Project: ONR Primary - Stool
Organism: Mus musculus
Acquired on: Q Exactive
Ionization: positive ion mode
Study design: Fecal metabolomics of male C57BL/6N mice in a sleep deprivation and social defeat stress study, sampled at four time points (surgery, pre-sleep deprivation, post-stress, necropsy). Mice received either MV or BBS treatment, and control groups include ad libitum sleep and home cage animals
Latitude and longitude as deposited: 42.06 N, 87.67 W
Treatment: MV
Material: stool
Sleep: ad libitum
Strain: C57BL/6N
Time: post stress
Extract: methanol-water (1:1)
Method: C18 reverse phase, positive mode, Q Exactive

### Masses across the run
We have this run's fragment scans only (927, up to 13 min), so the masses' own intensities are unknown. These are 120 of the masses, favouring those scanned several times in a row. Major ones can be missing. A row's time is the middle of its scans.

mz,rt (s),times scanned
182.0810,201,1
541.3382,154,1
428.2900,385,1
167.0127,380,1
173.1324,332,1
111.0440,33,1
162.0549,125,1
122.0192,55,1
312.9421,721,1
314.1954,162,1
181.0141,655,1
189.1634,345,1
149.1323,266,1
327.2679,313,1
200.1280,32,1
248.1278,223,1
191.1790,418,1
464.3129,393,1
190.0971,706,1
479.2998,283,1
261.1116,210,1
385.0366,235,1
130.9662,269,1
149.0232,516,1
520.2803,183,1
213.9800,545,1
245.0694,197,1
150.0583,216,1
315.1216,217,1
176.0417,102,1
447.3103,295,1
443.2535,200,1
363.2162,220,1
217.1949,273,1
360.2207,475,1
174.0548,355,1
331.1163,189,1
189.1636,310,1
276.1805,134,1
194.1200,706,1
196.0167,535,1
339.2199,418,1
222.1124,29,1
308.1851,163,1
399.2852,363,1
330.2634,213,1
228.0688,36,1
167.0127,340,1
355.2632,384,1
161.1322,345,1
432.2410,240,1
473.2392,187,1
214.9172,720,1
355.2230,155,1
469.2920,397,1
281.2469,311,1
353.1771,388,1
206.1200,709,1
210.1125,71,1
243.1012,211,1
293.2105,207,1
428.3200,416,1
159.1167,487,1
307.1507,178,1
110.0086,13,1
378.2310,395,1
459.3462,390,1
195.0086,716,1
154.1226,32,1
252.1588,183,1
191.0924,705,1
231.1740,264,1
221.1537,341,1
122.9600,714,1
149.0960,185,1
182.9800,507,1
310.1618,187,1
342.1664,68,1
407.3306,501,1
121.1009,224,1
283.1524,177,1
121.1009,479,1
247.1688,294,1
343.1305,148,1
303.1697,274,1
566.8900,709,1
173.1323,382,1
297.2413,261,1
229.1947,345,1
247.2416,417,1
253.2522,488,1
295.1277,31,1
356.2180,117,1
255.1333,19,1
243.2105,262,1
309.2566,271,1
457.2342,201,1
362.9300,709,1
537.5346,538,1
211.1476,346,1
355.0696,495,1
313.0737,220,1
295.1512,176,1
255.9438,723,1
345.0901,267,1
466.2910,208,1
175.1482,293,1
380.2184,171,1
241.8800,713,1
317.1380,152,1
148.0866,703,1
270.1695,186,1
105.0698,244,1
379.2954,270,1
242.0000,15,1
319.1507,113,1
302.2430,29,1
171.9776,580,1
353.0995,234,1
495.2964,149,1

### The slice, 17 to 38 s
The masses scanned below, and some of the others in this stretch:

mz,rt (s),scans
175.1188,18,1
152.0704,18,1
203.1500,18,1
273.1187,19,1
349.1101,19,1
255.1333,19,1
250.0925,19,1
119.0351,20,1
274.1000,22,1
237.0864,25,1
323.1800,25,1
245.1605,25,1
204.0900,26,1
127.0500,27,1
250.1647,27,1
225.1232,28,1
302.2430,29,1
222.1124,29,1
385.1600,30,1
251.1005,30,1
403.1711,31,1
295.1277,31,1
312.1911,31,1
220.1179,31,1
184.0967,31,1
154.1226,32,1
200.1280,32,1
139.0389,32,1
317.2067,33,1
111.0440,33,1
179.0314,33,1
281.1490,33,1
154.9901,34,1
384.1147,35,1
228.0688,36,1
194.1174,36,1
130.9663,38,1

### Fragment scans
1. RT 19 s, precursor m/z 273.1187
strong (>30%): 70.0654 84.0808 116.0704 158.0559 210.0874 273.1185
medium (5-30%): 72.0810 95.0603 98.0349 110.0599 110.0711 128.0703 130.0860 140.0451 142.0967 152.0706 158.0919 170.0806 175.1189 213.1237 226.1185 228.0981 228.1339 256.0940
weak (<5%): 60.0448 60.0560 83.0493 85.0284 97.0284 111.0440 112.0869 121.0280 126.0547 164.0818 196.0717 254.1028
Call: Best ion formula, uncertain: C10H17N4O5+. Estimated probability 0.87. Likely class: Carboxylic acids and derivatives.
Peak assignments: 70.0654 = C4H8N+; 72.0810 = C4H10N+; 83.0493 = C5H7O+; 84.0808 = C5H10N+; 95.0603 = C5H7N2+; 97.0284 = C5H5O2+; 98.0349 = C3H4N3O+; 110.0599 = C6H8NO+; 110.0711 = C5H8N3+; 111.0440 = C6H7O2+; 112.0869 = C5H10N3+; 116.0704 = C5H10NO2+; 121.0280 = C7H5O2+; 126.0547 = C6H8NO2+; 128.0703 = C6H10NO2+; 130.0860 = C6H12NO2+; 140.0451 = C5H6N3O2+; 142.0967 = C6H12N3O+; 152.0706 = C8H10NO2+; 158.0559 = C5H8N3O3+; 158.0919 = C6H12N3O2+; 164.0818 = C8H10N3O+; 170.0806 = C8H12NO3+; 175.1189 = C6H15N4O2+ loss of C4H2O3; 196.0717 = C8H10N3O3+ loss of C2H7NO2; 210.0874 = C9H12N3O3+ loss of CH5NO2; 228.0981 = C9H14N3O4+ loss of CH3NO; 273.1185 = C10H17N4O5+ (precursor)

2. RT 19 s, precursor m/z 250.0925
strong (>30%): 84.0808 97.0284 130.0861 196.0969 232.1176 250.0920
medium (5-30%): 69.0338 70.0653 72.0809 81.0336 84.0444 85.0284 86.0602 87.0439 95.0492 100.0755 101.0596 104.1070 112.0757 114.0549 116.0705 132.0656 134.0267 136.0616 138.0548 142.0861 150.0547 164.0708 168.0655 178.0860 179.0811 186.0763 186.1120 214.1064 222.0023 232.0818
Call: Ion formula C10H12N5O3+; adduct and structure open. Possibly formed in the source.

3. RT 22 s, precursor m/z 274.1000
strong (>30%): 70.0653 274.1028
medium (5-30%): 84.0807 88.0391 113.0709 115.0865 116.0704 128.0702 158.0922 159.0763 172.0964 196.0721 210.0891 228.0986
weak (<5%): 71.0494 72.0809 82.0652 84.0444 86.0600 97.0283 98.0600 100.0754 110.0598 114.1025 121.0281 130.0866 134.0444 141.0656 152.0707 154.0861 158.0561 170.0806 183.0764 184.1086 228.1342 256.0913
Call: Best ion formula, uncertain: C10H16N3O6+. Estimated probability 0.80.
Peak assignments: 70.0653 = C4H8N+; 71.0494 = C4H7O+; 72.0809 = C4H10N+; 82.0652 = C5H8N+; 84.0444 = C4H6NO+; 84.0807 = C5H10N+; 86.0600 = C4H8NO+; 88.0391 = C3H6NO2+; 97.0283 = C5H5O2+; 98.0600 = C5H8NO+; 100.0754 = C5H10NO+; 110.0598 = C6H8NO+; 113.0709 = C5H9N2O+; 114.1025 = C5H12N3+; 115.0865 = C5H11N2O+; 116.0704 = C5H10NO2+; 121.0281 = C7H5O2+; 128.0702 = C6H10NO2+; 130.0866 = C6H12NO2+; 134.0444 = C4H8NO4+; 141.0656 = C6H9N2O2+; 152.0707 = C8H10NO2+; 154.0861 = C8H12NO2+; 158.0561 = C5H8N3O3+; 158.0922 = C6H12N3O2+; 159.0763 = C6H11N2O3+; 170.0806 = C8H12NO3+; 172.0964 = C8H14NO3+; 183.0764 = C8H11N2O3+ loss of C2H5NO3; 184.1086 = C8H14N3O2+ loss of C2H2O4; 196.0721 = C8H10N3O3+ loss of C2H6O3; 228.0986 = C9H14N3O4+ loss of CH2O2; 274.1028 = C10H16N3O6+ (precursor)

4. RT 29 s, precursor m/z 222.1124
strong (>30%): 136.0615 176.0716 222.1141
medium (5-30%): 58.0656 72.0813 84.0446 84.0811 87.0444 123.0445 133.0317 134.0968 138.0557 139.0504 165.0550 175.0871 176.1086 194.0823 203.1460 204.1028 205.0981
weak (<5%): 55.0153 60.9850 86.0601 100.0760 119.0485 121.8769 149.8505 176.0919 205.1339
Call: Neutral losses: H2O to 204.1028, C2H4 to 194.0823, C2H6O to 176.0716. Small ions: 134.0968 C9H12N+, 123.0445 C7H7O2+, 100.0760 C5H10NO+, 87.0444 C4H7O2+, 86.0601 C4H8NO+, 84.0811 C5H10N+, 84.0446 C4H6NO+, 72.0813 C4H10N+, 58.0656 C3H8N+. Commonly read as 84.0811 (lysine or pipecolate immonium), though other structures fit.

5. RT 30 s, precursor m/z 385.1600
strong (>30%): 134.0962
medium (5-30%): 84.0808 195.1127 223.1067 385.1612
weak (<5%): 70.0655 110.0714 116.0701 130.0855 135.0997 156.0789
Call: Best ion formula, uncertain: C17H25N2O8+. Another ion of the same compound would help confirm this. Estimated probability 0.67.
Peak assignments: 70.0655 = C4H8N+; 84.0808 = C5H10N+; 130.0855 = C6H12NO2+; 134.0962 = C9H12N+; 195.1127 = C10H15N2O2+; 223.1067 = C11H15N2O3+; 385.1612 = C17H25N2O8+ (precursor)

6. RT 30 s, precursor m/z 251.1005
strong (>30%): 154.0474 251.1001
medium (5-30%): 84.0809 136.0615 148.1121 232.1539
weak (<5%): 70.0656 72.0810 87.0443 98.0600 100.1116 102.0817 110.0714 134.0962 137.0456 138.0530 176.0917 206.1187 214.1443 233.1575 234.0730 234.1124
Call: Ion C10H16N2NaO4+, likely [M+Na]+ of C10H16N2O4; structure open. This scan alone may not settle the call. Estimated probability 0.75.
Peak assignments: 70.0656 = C4H8N+; 72.0810 = C4H10N+; 84.0809 = C5H10N+; 87.0443 = C4H7O2+; 98.0600 = C5H8NO+; 100.1116 = C6H14N+; 134.0962 = C9H12N+; 138.0530 = C5H9NNaO2+; 154.0474 = C5H9NNaO3+ loss of C5H7NO; 176.0917 = C7H14NO4+ loss of C3H2NNa; 234.0730 = C10H13NNaO4+ loss of NH3; 251.1001 = C10H16N2NaO4+ (precursor)

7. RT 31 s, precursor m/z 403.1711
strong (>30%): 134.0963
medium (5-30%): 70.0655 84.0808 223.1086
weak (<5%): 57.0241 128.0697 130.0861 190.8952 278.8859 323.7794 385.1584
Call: Neutral losses: C6H12O6 to 223.1086. Small ions: 134.0963 C9H12N+, 84.0808 C5H10N+, 70.0655 C4H8N+. Commonly read as 84.0808 (lysine or pipecolate immonium), though other structures fit.

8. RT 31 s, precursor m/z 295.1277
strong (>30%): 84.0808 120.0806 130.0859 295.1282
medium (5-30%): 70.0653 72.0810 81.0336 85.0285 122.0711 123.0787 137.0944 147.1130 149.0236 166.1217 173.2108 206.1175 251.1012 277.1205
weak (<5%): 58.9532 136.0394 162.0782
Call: Ion C14H19N2O5+, likely [M+H]+ of C14H18N2O5; structure open. Estimated probability 0.74.
Possible structures for C14H18N2O5 [M+H]+ (probability): 2-[(5-amino-1-carboxypentyl)carbamoyl]benzoic acid, NCCCCC(NC(=O)c1ccccc1C(=O)O)C(=O)O, p=33%; 2-[[(5S)-5-amino-5-carboxypentyl]carbamoyl]benzoic acid, NC(CCCCNC(=O)c1ccccc1C(=O)O)C(=O)O, p=8%; not listed, p=59%
Peak assignments: 70.0653 = C4H8N+; 72.0810 = C4H10N+; 81.0336 = C5H5O+; 84.0808 = C5H10N+; 85.0285 = C4H5O2+; 120.0806 = C8H10N+; 130.0859 = C6H12NO2+; 136.0394 = C7H6NO2+; 147.1130 = C6H15N2O2+; 149.0236 = C8H5O3+; 166.1217 = C10H16NO+; 206.1175 = C12H16NO2+ loss of C2H3NO3; 295.1282 = C14H19N2O5+ (precursor)

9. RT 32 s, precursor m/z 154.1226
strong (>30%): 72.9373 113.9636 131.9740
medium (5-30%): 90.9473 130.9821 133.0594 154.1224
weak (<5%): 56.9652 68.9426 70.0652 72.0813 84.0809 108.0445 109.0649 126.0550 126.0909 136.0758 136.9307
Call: Best ion formula, uncertain: C9H16NO+. Another ion of the same compound would help confirm this. Some main peaks are unassigned, so the spectrum may be mixed.

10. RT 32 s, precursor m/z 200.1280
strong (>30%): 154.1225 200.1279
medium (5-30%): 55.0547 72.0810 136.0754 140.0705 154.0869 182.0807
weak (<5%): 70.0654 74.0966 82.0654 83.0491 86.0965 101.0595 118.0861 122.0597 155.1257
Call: Ion C10H18NO3+, likely [M+H]+ of C10H17NO3; structure open. Estimated probability 0.93. Likely class: Carboxylic acids and derivatives.
Possible structures for C10H17NO3 [M+H]+ (probability): CCC=CC(=O)NC(C(=O)O)C(C)C (in silico), p=8%; 2-(cyclobutanecarbonylamino)-3-methylbutanoic acid, CC(C)C(NC(=O)C1CCC1)C(=O)O, p=4%; not listed, p=88%
Peak assignments: 55.0547 = C4H7+; 72.0810 = C4H10N+; 82.0654 = C5H8N+; 118.0861 = C5H12NO2+ loss of C5H6O; 122.0597 = C7H8NO+; 136.0754 = C8H10NO+; 140.0705 = C7H10NO2+ loss of C3H8O; 154.0869 = C8H12NO2+ loss of C2H6O; 154.1225 = C9H16NO+ loss of CH2O2; 200.1279 = C10H18NO3+ (precursor)

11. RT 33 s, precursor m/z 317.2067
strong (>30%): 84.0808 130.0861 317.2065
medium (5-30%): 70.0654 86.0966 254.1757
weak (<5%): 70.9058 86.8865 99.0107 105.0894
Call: Ion C15H29N2O5+, likely [M+H]+ of C15H28N2O5; structure open. Estimated probability 0.87. Likely class: Carboxylic acids and derivatives.
Peak assignments: 70.0654 = C4H8N+; 84.0808 = C5H10N+; 86.0966 = C5H12N+; 130.0861 = C6H12NO2+; 254.1757 = C14H24NO3+ loss of CH5NO2; 317.2065 = C15H29N2O5+ (precursor)

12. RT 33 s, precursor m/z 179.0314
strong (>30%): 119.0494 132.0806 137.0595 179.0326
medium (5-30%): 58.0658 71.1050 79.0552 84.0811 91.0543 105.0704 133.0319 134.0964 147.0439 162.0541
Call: Best ion formula, uncertain: C7H8NaO4+. Another ion of the same compound would help confirm this.

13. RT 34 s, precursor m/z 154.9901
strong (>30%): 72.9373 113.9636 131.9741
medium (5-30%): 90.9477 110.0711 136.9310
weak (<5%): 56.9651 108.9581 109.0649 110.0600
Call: Reads as inorganic or metal-containing ion. Estimated probability 0.80.

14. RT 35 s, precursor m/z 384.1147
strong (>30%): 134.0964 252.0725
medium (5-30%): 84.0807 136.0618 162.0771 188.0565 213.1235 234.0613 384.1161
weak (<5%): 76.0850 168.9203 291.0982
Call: [M+H]+ of C14H17N5O8; best candidate, uncertain: S-N6-succinyladenosine, O=C(O)CC(Nc1ncnc2c1ncn2C1OC(CO)C(O)C1O)C(=O)O. Estimated probability 0.62.
Possible structures for C14H17N5O8 [M+H]+ (probability): S-N6-succinyladenosine, O=C(O)CC(Nc1ncnc2c1ncn2C1OC(CO)C(O)C1O)C(=O)O, p=62%; not listed, p=38%
Peak assignments: 84.0807 = C5H10N+; 134.0964 = C9H12N+; 136.0618 = C5H6N5+; 162.0771 = C7H8N5+; 188.0565 = C8H6N5O+; 252.0725 = C9H10N5O4+; 384.1161 = C14H18N5O8+ (precursor)

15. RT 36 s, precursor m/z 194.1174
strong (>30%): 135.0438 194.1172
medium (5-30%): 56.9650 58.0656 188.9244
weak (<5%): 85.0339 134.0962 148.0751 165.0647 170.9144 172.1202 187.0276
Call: Tentatively (4-carboxyphenyl)methyl-trimethylazanium, C[N+](C)(C)Cc1ccc(C(=O)O)cc1 or a related isomer (C11H16NO2, [M]+). Estimated probability 0.52.
Possible structures for C11H16NO2 [M]+ (probability): (4-carboxyphenyl)methyl-trimethylazanium, C[N+](C)(C)Cc1ccc(C(=O)O)cc1, p=48%; (3-carboxyphenyl)methyl-trimethylazanium, C[N+](C)(C)Cc1cccc(C(=O)O)c1, p=6%; not listed, p=46%
Peak assignments: 58.0656 = C3H8N+; 135.0438 = C8H7O2+ loss of C3H9N; 194.1172 = C11H16NO2+ (precursor)

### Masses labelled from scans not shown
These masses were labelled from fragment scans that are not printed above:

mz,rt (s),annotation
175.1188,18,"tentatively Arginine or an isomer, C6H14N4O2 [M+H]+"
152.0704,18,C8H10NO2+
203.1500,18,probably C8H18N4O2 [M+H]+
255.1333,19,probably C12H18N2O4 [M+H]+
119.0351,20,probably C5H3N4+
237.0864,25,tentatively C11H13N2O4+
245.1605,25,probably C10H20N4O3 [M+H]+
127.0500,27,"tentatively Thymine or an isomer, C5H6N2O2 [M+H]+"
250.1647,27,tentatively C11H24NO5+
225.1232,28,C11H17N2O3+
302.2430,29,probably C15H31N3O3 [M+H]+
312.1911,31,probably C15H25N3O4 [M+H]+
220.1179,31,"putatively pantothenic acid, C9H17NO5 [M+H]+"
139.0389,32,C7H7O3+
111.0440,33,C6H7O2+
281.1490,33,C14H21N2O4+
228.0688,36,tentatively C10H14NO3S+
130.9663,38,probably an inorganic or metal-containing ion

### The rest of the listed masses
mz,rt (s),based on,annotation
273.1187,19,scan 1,tentatively C10H17N4O5+
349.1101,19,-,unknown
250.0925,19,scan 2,probably C10H12N5O3+
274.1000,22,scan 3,tentatively C10H16N3O6+
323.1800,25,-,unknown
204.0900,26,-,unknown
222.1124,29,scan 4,unknown
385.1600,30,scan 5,tentatively C17H25N2O8+
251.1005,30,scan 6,probably C10H16N2O4 [M+Na]+
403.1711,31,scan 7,unknown
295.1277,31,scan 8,probably C14H18N2O5 [M+H]+
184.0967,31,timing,probably [M+H-2H2O]+ of the molecule that gives 220.1179 (putatively pantothenic acid)
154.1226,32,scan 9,tentatively C9H16NO+ (the spectrum may be mixed)
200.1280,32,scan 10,probably C10H17NO3 [M+H]+
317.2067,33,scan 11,probably C15H28N2O5 [M+H]+
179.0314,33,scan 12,tentatively C7H8NaO4+
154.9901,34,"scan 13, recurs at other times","probably an inorganic or metal-containing ion (perhaps background, or a peak's tail)"
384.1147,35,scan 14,"tentatively S-N6-succinyladenosine, C14H17N5O8 [M+H]+"
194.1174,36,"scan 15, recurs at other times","tentatively (4-carboxyphenyl)methyl-trimethylazanium or an isomer, C11H16NO2 [M]+, usually a lab contaminant (perhaps background, or a peak's tail)"

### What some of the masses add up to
- At 31 s, 2 masses probably come from one molecule, putatively pantothenic acid (C9H17NO5): 220.1179 [M+H]+ and 184.0967 [M+H-2H2O]+.